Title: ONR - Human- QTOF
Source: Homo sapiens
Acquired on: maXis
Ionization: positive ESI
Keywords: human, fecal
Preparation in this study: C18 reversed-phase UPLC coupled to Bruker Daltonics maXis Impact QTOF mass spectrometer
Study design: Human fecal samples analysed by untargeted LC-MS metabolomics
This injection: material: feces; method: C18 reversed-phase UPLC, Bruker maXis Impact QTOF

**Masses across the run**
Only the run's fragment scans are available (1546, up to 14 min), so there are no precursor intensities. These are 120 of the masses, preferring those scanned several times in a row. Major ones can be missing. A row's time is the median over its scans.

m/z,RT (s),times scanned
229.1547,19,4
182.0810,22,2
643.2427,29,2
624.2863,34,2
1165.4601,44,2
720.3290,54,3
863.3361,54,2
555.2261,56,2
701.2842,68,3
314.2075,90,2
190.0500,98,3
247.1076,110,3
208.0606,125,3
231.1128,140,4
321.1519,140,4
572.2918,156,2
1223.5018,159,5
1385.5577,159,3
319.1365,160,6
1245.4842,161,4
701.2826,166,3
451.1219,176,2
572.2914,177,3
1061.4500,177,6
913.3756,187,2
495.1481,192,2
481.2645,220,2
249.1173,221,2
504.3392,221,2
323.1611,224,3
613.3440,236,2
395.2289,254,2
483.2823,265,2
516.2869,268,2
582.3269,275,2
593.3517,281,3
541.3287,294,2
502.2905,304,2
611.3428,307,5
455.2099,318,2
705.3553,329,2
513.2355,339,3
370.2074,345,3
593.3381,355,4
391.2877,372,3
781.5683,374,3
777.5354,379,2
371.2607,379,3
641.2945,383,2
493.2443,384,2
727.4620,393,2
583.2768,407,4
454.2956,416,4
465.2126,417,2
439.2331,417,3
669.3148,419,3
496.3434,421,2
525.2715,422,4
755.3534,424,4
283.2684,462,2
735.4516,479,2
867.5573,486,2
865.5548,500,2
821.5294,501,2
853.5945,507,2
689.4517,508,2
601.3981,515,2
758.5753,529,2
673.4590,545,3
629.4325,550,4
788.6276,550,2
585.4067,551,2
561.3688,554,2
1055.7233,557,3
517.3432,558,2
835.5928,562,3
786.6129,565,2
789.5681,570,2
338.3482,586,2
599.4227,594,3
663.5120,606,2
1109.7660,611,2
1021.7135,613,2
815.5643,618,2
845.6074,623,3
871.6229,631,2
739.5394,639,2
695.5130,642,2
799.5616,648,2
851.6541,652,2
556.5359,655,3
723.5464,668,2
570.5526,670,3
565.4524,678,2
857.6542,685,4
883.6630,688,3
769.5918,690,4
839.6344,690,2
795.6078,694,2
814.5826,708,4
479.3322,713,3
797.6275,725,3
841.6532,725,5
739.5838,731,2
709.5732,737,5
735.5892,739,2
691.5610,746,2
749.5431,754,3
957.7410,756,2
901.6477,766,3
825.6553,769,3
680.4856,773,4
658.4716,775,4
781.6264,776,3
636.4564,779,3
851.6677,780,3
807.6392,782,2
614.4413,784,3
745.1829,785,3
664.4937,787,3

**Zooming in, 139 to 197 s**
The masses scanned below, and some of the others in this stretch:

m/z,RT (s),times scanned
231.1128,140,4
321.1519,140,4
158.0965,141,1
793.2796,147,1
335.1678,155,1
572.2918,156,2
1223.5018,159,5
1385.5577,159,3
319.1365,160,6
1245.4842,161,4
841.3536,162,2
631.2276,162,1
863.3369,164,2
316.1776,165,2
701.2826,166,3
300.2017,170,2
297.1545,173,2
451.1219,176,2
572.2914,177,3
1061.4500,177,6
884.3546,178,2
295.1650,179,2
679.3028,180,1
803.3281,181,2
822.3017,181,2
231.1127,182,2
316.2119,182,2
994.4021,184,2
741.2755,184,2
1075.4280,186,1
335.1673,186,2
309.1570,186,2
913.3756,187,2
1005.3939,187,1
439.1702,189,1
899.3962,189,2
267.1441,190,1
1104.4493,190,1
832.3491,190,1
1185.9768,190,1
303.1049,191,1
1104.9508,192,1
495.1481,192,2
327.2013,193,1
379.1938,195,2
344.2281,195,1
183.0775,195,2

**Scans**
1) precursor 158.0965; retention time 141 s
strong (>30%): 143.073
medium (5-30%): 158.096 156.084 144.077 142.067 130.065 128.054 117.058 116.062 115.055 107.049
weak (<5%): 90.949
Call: Ion formula C11H12N+; adduct and structure open. May be an in-source fragment. Estimated probability 1.00.
Peak assignments:
  115.055 = C9H7+ loss of C2H5N
  130.065 = C9H8N+ loss of C2H4
  142.067 = C10H8N+ loss of CH4
  158.096 = C11H12N+ precursor

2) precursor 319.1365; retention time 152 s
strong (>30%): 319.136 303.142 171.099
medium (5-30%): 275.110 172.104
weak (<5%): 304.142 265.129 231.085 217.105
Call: Tentative formulas, best first: C12H24NaO8+, score 0.12. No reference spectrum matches.

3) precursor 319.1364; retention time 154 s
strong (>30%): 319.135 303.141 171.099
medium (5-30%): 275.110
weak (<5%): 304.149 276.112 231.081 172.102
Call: Likely formula C12H24O8 ([M+Na]+, ion C12H24NaO8+).

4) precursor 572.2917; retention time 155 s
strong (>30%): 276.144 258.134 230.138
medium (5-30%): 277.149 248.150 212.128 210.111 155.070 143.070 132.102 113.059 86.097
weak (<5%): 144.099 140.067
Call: Likely formula C24H45NO14 ([M+H]+, ion C24H46NO14+). Estimated probability 0.74.
Peak assignments:
  86.097 = C5H12N+
  113.059 = C6H9O2+
  132.102 = C6H14NO2+
  143.070 = C7H11O3+
  155.070 = C8H11O3+
  212.128 = C11H18NO3+
  230.138 = C11H20NO4+
  248.150 = C11H22NO5+
  258.134 = C12H20NO5+
  276.144 = C12H22NO6+

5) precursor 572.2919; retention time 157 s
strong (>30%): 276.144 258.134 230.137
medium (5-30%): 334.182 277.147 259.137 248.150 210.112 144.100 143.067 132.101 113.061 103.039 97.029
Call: Likely formula C24H45NO14 ([M+H]+, ion C24H46NO14+). Estimated probability 0.73.
Peak assignments:
  97.029 = C5H5O2+
  103.039 = C4H7O3+
  113.061 = C6H9O2+
  210.112 = C11H16NO3+
  248.150 = C11H22NO5+
  258.134 = C12H20NO5+
  276.144 = C12H22NO6+

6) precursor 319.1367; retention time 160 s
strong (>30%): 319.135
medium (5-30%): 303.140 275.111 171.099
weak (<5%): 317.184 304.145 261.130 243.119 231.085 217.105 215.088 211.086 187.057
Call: Likely formula C12H24O8 ([M+Na]+, ion C12H24NaO8+). Estimated probability 0.89.
Peak assignments:
  171.099 = C7H16NaO3+
  187.057 = C6H12NaO5+
  217.105 = C8H18NaO5+
  231.085 = C8H16NaO6+ loss of C4H8O2
  261.130 = C10H22NaO6+ loss of C2H2O2
  275.111 = C10H20NaO7+ loss of C2H4O
  319.135 = C12H24NaO8+ precursor

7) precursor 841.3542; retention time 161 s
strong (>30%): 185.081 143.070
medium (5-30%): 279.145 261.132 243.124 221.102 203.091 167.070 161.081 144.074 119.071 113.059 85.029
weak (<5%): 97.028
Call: Fragments with one fitting formula: 119.071 C5H11O3+, 85.029 C4H5O2+. No confident formula. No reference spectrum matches.

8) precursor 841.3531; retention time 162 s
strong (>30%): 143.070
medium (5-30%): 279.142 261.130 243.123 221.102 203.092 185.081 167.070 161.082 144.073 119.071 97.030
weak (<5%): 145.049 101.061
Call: Fragments with one fitting formula: 119.071 C5H11O3+, 97.030 C5H5O2+. No confident formula. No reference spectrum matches.

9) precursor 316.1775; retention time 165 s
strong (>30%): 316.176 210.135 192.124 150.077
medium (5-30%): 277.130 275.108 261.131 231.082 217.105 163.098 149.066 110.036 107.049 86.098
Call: Tentative formulas, best first: C15H26NO6+, score 0.87. If right, neutral C15H25NO6, [M+H]+. Assuming C15H26NO6+: peaks explained: 210.135 C8H20NO5+, 192.124 C8H18NO4+, 163.098 C7H15O4+, 150.077 C5H12NO4+, 107.049 C7H7O+, 86.098 C5H12N+. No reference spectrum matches.

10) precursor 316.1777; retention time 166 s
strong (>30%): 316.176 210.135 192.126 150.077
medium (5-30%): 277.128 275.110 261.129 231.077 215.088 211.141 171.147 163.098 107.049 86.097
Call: Fragments with one fitting formula: 86.097 C5H12N+. No confident formula. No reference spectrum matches.

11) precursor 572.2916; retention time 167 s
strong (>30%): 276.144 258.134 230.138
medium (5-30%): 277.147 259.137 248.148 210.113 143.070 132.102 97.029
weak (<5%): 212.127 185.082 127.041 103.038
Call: Best ion formula, uncertain: C24H46NO14+. Estimated probability 0.75.
Peak assignments:
  97.029 = C5H5O2+
  103.038 = C4H7O3+
  127.041 = C6H7O3+
  132.102 = C6H14NO2+
  143.070 = C7H11O3+
  185.082 = C9H13O4+
  210.113 = C11H16NO3+
  230.138 = C11H20NO4+
  258.134 = C12H20NO5+
  276.144 = C12H22NO6+

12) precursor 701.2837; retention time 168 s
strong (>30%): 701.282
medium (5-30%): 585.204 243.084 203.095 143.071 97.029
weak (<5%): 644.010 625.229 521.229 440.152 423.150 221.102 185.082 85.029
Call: Fragments with one fitting formula: 85.029 C4H5O2+. No confident formula. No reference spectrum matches.

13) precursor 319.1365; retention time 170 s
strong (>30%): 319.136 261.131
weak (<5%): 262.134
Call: Likely formula C12H24O8 ([M+Na]+, ion C12H24NaO8+). This scan alone may not settle the call. Estimated probability 0.87.
Peak assignments:
  261.131 = C10H22NaO6+ loss of C2H2O2
  319.136 = C12H24NaO8+ precursor

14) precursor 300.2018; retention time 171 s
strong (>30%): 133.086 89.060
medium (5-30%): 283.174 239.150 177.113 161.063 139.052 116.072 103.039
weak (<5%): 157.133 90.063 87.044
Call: Hexaethylene glycol, OCCOCCOCCOCCOCCOCCO; C12H26O7, [M+NH4]+. No standard was run. Estimated probability 0.91.
Peak assignments:
  87.044 = C4H7O2+
  89.060 = C4H9O2+
  103.039 = C4H7O3+
  133.086 = C6H13O3+
  239.150 = C10H23O6+ loss of C2H7NO
  283.174 = C12H27O7+ loss of NH3
Ranked candidates for C12H26O7 [M+NH4]+:
  Hexaethylene glycol, OCCOCCOCCOCCOCCOCCO (91%)
  other (9%)

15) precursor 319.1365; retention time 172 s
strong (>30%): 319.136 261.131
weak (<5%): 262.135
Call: Likely formula C12H24O8 ([M+Na]+, ion C12H24NaO8+). This scan alone may not settle the call. Estimated probability 0.85.
Peak assignments:
  261.131 = C10H22NaO6+ loss of C2H2O2
  319.136 = C12H24NaO8+ precursor

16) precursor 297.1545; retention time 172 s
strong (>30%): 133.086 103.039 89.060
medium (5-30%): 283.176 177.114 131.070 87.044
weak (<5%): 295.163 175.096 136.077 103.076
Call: Reads as magnesium adduct ion (MgC10H24N3O4Na+). Estimated probability 0.57.

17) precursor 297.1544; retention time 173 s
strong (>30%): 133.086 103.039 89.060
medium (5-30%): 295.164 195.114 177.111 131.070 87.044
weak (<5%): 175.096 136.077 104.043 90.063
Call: Reads as magnesium adduct ion (MgC10H24N3O4Na+). Estimated probability 0.57.

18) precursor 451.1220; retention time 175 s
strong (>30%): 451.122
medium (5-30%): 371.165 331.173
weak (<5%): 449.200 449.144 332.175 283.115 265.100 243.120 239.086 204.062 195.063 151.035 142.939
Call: Best ion formula, uncertain: C19H24NaO11+. This ion alone may not settle the call.

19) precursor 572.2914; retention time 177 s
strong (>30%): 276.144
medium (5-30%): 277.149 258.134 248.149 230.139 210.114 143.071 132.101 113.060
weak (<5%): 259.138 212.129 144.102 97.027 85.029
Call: Best ion formula, uncertain: C24H46NO14+. Estimated probability 0.75.
Peak assignments:
  113.060 = C6H9O2+
  132.101 = C6H14NO2+
  143.071 = C7H11O3+
  210.114 = C11H16NO3+
  212.129 = C11H18NO3+
  230.139 = C11H20NO4+
  248.149 = C11H22NO5+
  258.134 = C12H20NO5+
  276.144 = C12H22NO6+

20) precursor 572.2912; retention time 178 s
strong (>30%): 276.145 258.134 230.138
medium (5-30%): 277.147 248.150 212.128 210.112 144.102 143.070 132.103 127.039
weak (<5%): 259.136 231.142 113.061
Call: Best ion formula, uncertain: C24H46NO14+. Estimated probability 0.75.
Peak assignments:
  113.061 = C6H9O2+
  127.039 = C6H7O3+
  132.103 = C6H14NO2+
  143.070 = C7H11O3+
  144.102 = C7H14NO2+
  210.112 = C11H16NO3+
  212.128 = C11H18NO3+
  230.138 = C11H20NO4+
  248.150 = C11H22NO5+
  258.134 = C12H20NO5+
  276.145 = C12H22NO6+

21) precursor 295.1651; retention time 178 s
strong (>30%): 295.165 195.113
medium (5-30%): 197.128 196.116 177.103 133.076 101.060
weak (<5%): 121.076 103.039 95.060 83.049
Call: Best ion formula, uncertain: C15H23N2O4+. Estimated probability 0.61.
Peak assignments:
  83.049 = C5H7O+
  101.060 = C5H9O2+
  133.076 = C8H9N2+
  177.103 = C10H13N2O+
  195.113 = C10H15N2O2+
  197.128 = C10H17N2O2+ loss of C5H6O2
  295.165 = C15H23N2O4+ precursor

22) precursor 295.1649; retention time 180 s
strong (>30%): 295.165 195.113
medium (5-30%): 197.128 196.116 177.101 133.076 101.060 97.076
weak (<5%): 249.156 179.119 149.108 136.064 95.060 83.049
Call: Best ion formula, uncertain: C15H23N2O4+. This scan alone may not settle the call. Estimated probability 0.81.
Peak assignments:
  95.060 = C5H7N2+
  97.076 = C5H9N2+
  101.060 = C5H9O2+
  133.076 = C8H9N2+
  195.113 = C10H15N2O2+
  197.128 = C10H17N2O2+ loss of C5H6O2
  295.165 = C15H23N2O4+ precursor

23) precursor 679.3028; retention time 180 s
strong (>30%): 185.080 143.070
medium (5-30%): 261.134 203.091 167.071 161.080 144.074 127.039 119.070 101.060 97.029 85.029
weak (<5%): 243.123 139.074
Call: Best ion formula, uncertain: C27H51O19+. Estimated probability 0.85.
Peak assignments:
  85.029 = C4H5O2+
  97.029 = C5H5O2+
  101.060 = C5H9O2+
  119.070 = C5H11O3+
  127.039 = C6H7O3+
  143.070 = C7H11O3+
  161.080 = C7H13O4+
  167.071 = C9H11O3+
  185.080 = C9H13O4+
  203.091 = C9H15O5+
  243.123 = C12H19O5+
  261.134 = C12H21O6+

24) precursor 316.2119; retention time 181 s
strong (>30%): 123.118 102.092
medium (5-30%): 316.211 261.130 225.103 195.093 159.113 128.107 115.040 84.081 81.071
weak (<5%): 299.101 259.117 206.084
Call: Likely formula C16H29NO5 ([M+H]+, ion C16H30NO5+). Estimated probability 0.87.
Peak assignments:
  81.071 = C6H9+
  84.081 = C5H10N+
  102.092 = C5H12NO+
  115.040 = C5H7O3+
  123.118 = C9H15+
  128.107 = C7H14NO+
  316.211 = C16H30NO5+ precursor
Ranked candidates for C16H29NO5 [M+H]+:
  COC(=O)CCC(=O)OCCN1C(C)(C)CC(O)CC1(C)C (11%)
  CC1(C)CC(OC(=O)CCCC(=O)O)CC(C)(C)N1CCO (in silico) (3%)
  COC(=O)CCC(=O)OC1CC(C)(C)N(CCO)C(C)(C)C1 (in silico) (3%)
  other (83%)

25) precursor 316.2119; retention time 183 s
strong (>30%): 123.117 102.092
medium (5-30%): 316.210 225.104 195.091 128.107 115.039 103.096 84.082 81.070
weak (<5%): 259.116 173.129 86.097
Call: Likely formula C16H29NO5 ([M+H]+, ion C16H30NO5+). Estimated probability 0.88.
Peak assignments:
  81.070 = C6H9+
  84.082 = C5H10N+
  102.092 = C5H12NO+
  115.039 = C5H7O3+
  123.117 = C9H15+
  128.107 = C7H14NO+
  316.210 = C16H30NO5+ precursor
Ranked candidates for C16H29NO5 [M+H]+:
  COC(=O)CCC(=O)OCCN1C(C)(C)CC(O)CC1(C)C (11%)
  CC1(C)CC(OC(=O)CCCC(=O)O)CC(C)(C)N1CCO (in silico) (3%)
  COC(=O)CCC(=O)OC1CC(C)(C)N(CCO)C(C)(C)C1 (in silico) (3%)
  other (83%)

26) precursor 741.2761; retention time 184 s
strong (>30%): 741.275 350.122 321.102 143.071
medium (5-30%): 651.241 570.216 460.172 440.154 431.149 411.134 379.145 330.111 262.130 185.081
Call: Tentative formulas, best first: C33H45N2O17+, score 0.09. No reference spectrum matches.

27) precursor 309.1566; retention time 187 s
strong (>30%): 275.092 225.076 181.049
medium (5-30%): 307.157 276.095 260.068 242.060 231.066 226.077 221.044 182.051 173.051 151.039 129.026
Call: No confident formula. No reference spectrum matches.

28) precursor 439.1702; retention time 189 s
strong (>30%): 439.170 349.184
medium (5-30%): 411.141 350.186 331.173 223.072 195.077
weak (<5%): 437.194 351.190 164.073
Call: Tentative formulas, best first: C24H27N2O4S+, score 0.13. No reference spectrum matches.

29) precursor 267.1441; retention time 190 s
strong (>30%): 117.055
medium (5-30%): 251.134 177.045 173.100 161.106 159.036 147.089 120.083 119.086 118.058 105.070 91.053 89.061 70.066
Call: Fragments with one fitting formula: 117.055 C5H9O3+, 89.061 C4H9O2+, 70.066 C4H8N+. No confident formula. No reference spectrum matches.

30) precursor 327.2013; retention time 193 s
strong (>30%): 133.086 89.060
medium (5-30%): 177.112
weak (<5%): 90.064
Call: heptaethylene glycol, OCCOCCOCCOCCOCCOCCOCCO; C14H30O8, [M+H]+. No standard was run. Estimated probability 0.99.
Peak assignments:
  89.060 = C4H9O2+
  133.086 = C6H13O3+
  177.112 = C8H17O4+
Ranked candidates for C14H30O8 [M+H]+:
  heptaethylene glycol, OCCOCCOCCOCCOCCOCCOCCO (99%)
  other (1%)

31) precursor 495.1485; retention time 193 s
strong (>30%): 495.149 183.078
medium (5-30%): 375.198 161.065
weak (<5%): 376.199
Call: Best ion formula, uncertain: C21H28NaO12+. This ion alone may not settle the call. Estimated probability 0.60.
Peak assignments:
  183.078 = C11H12NaO+
  495.149 = C21H28NaO12+ precursor

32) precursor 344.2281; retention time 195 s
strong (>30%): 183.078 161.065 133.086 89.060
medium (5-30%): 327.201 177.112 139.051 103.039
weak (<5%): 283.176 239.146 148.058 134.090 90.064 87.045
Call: Appears at about the same time as scan 30, and the two masses fit one molecule, C14H30O8, as [M+H]+ there and [M+NH4]+ here. So this ion is probably C14H34NO8+.
Peak assignments:
  87.045 = C4H7O2+
  89.060 = C4H9O2+
  103.039 = C4H7O3+
  133.086 = C6H13O3+
  177.112 = C8H17O4+
  327.201 = C14H31O8+ loss of NH3

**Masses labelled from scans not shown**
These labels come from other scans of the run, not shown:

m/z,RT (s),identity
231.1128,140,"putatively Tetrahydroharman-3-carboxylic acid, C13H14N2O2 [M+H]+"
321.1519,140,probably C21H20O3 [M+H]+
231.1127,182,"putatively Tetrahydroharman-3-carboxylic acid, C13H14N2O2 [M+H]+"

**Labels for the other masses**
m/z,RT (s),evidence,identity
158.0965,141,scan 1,C11H12N+
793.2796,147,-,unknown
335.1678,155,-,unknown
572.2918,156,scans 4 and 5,probably C24H45NO14 [M+H]+
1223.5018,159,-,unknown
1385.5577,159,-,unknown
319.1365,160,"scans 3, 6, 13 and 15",probably C12H24O8 [M+Na]+
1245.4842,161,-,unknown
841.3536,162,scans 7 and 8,unknown
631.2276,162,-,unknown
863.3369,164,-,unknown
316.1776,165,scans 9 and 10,unknown
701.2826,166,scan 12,unknown
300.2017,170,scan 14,"Hexaethylene glycol, C12H26O7 [M+NH4]+, usually a lab contaminant"
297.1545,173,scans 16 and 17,probably a magnesium adduct ion
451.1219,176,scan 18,tentatively C19H24NaO11+
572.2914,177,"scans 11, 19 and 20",tentatively C24H46NO14+
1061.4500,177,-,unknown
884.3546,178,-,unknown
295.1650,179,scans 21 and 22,tentatively C15H23N2O4+
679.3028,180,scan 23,tentatively C27H51O19+
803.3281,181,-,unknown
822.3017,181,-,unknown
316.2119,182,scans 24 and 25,probably C16H29NO5 [M+H]+
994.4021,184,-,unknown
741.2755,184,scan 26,unknown
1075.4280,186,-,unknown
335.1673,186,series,"likely an ethoxylated polymer, in a series 44.026 Da apart in neutral mass"
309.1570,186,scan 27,unknown
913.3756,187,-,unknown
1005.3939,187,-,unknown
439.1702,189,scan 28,unknown
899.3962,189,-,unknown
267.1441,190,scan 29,unknown
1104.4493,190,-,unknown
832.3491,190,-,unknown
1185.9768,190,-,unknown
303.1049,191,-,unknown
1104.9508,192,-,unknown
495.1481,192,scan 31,tentatively C21H28NaO12+
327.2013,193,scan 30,"heptaethylene glycol, C14H30O8 [M+H]+, usually a lab contaminant"
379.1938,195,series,"likely an ethoxylated polymer, in a series 44.026 Da apart in neutral mass"
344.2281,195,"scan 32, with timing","probably [M+NH4]+ of the molecule that gives 327.2013 (heptaethylene glycol), usually a lab contaminant"
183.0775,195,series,"likely an ethoxylated polymer, in a series 44.026 Da apart in neutral mass"

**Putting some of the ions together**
- At 193 s, 2 masses probably come from one molecule, heptaethylene glycol (C14H30O8), usually a lab contaminant: 327.2013 [M+H]+ and 344.2281 [M+NH4]+.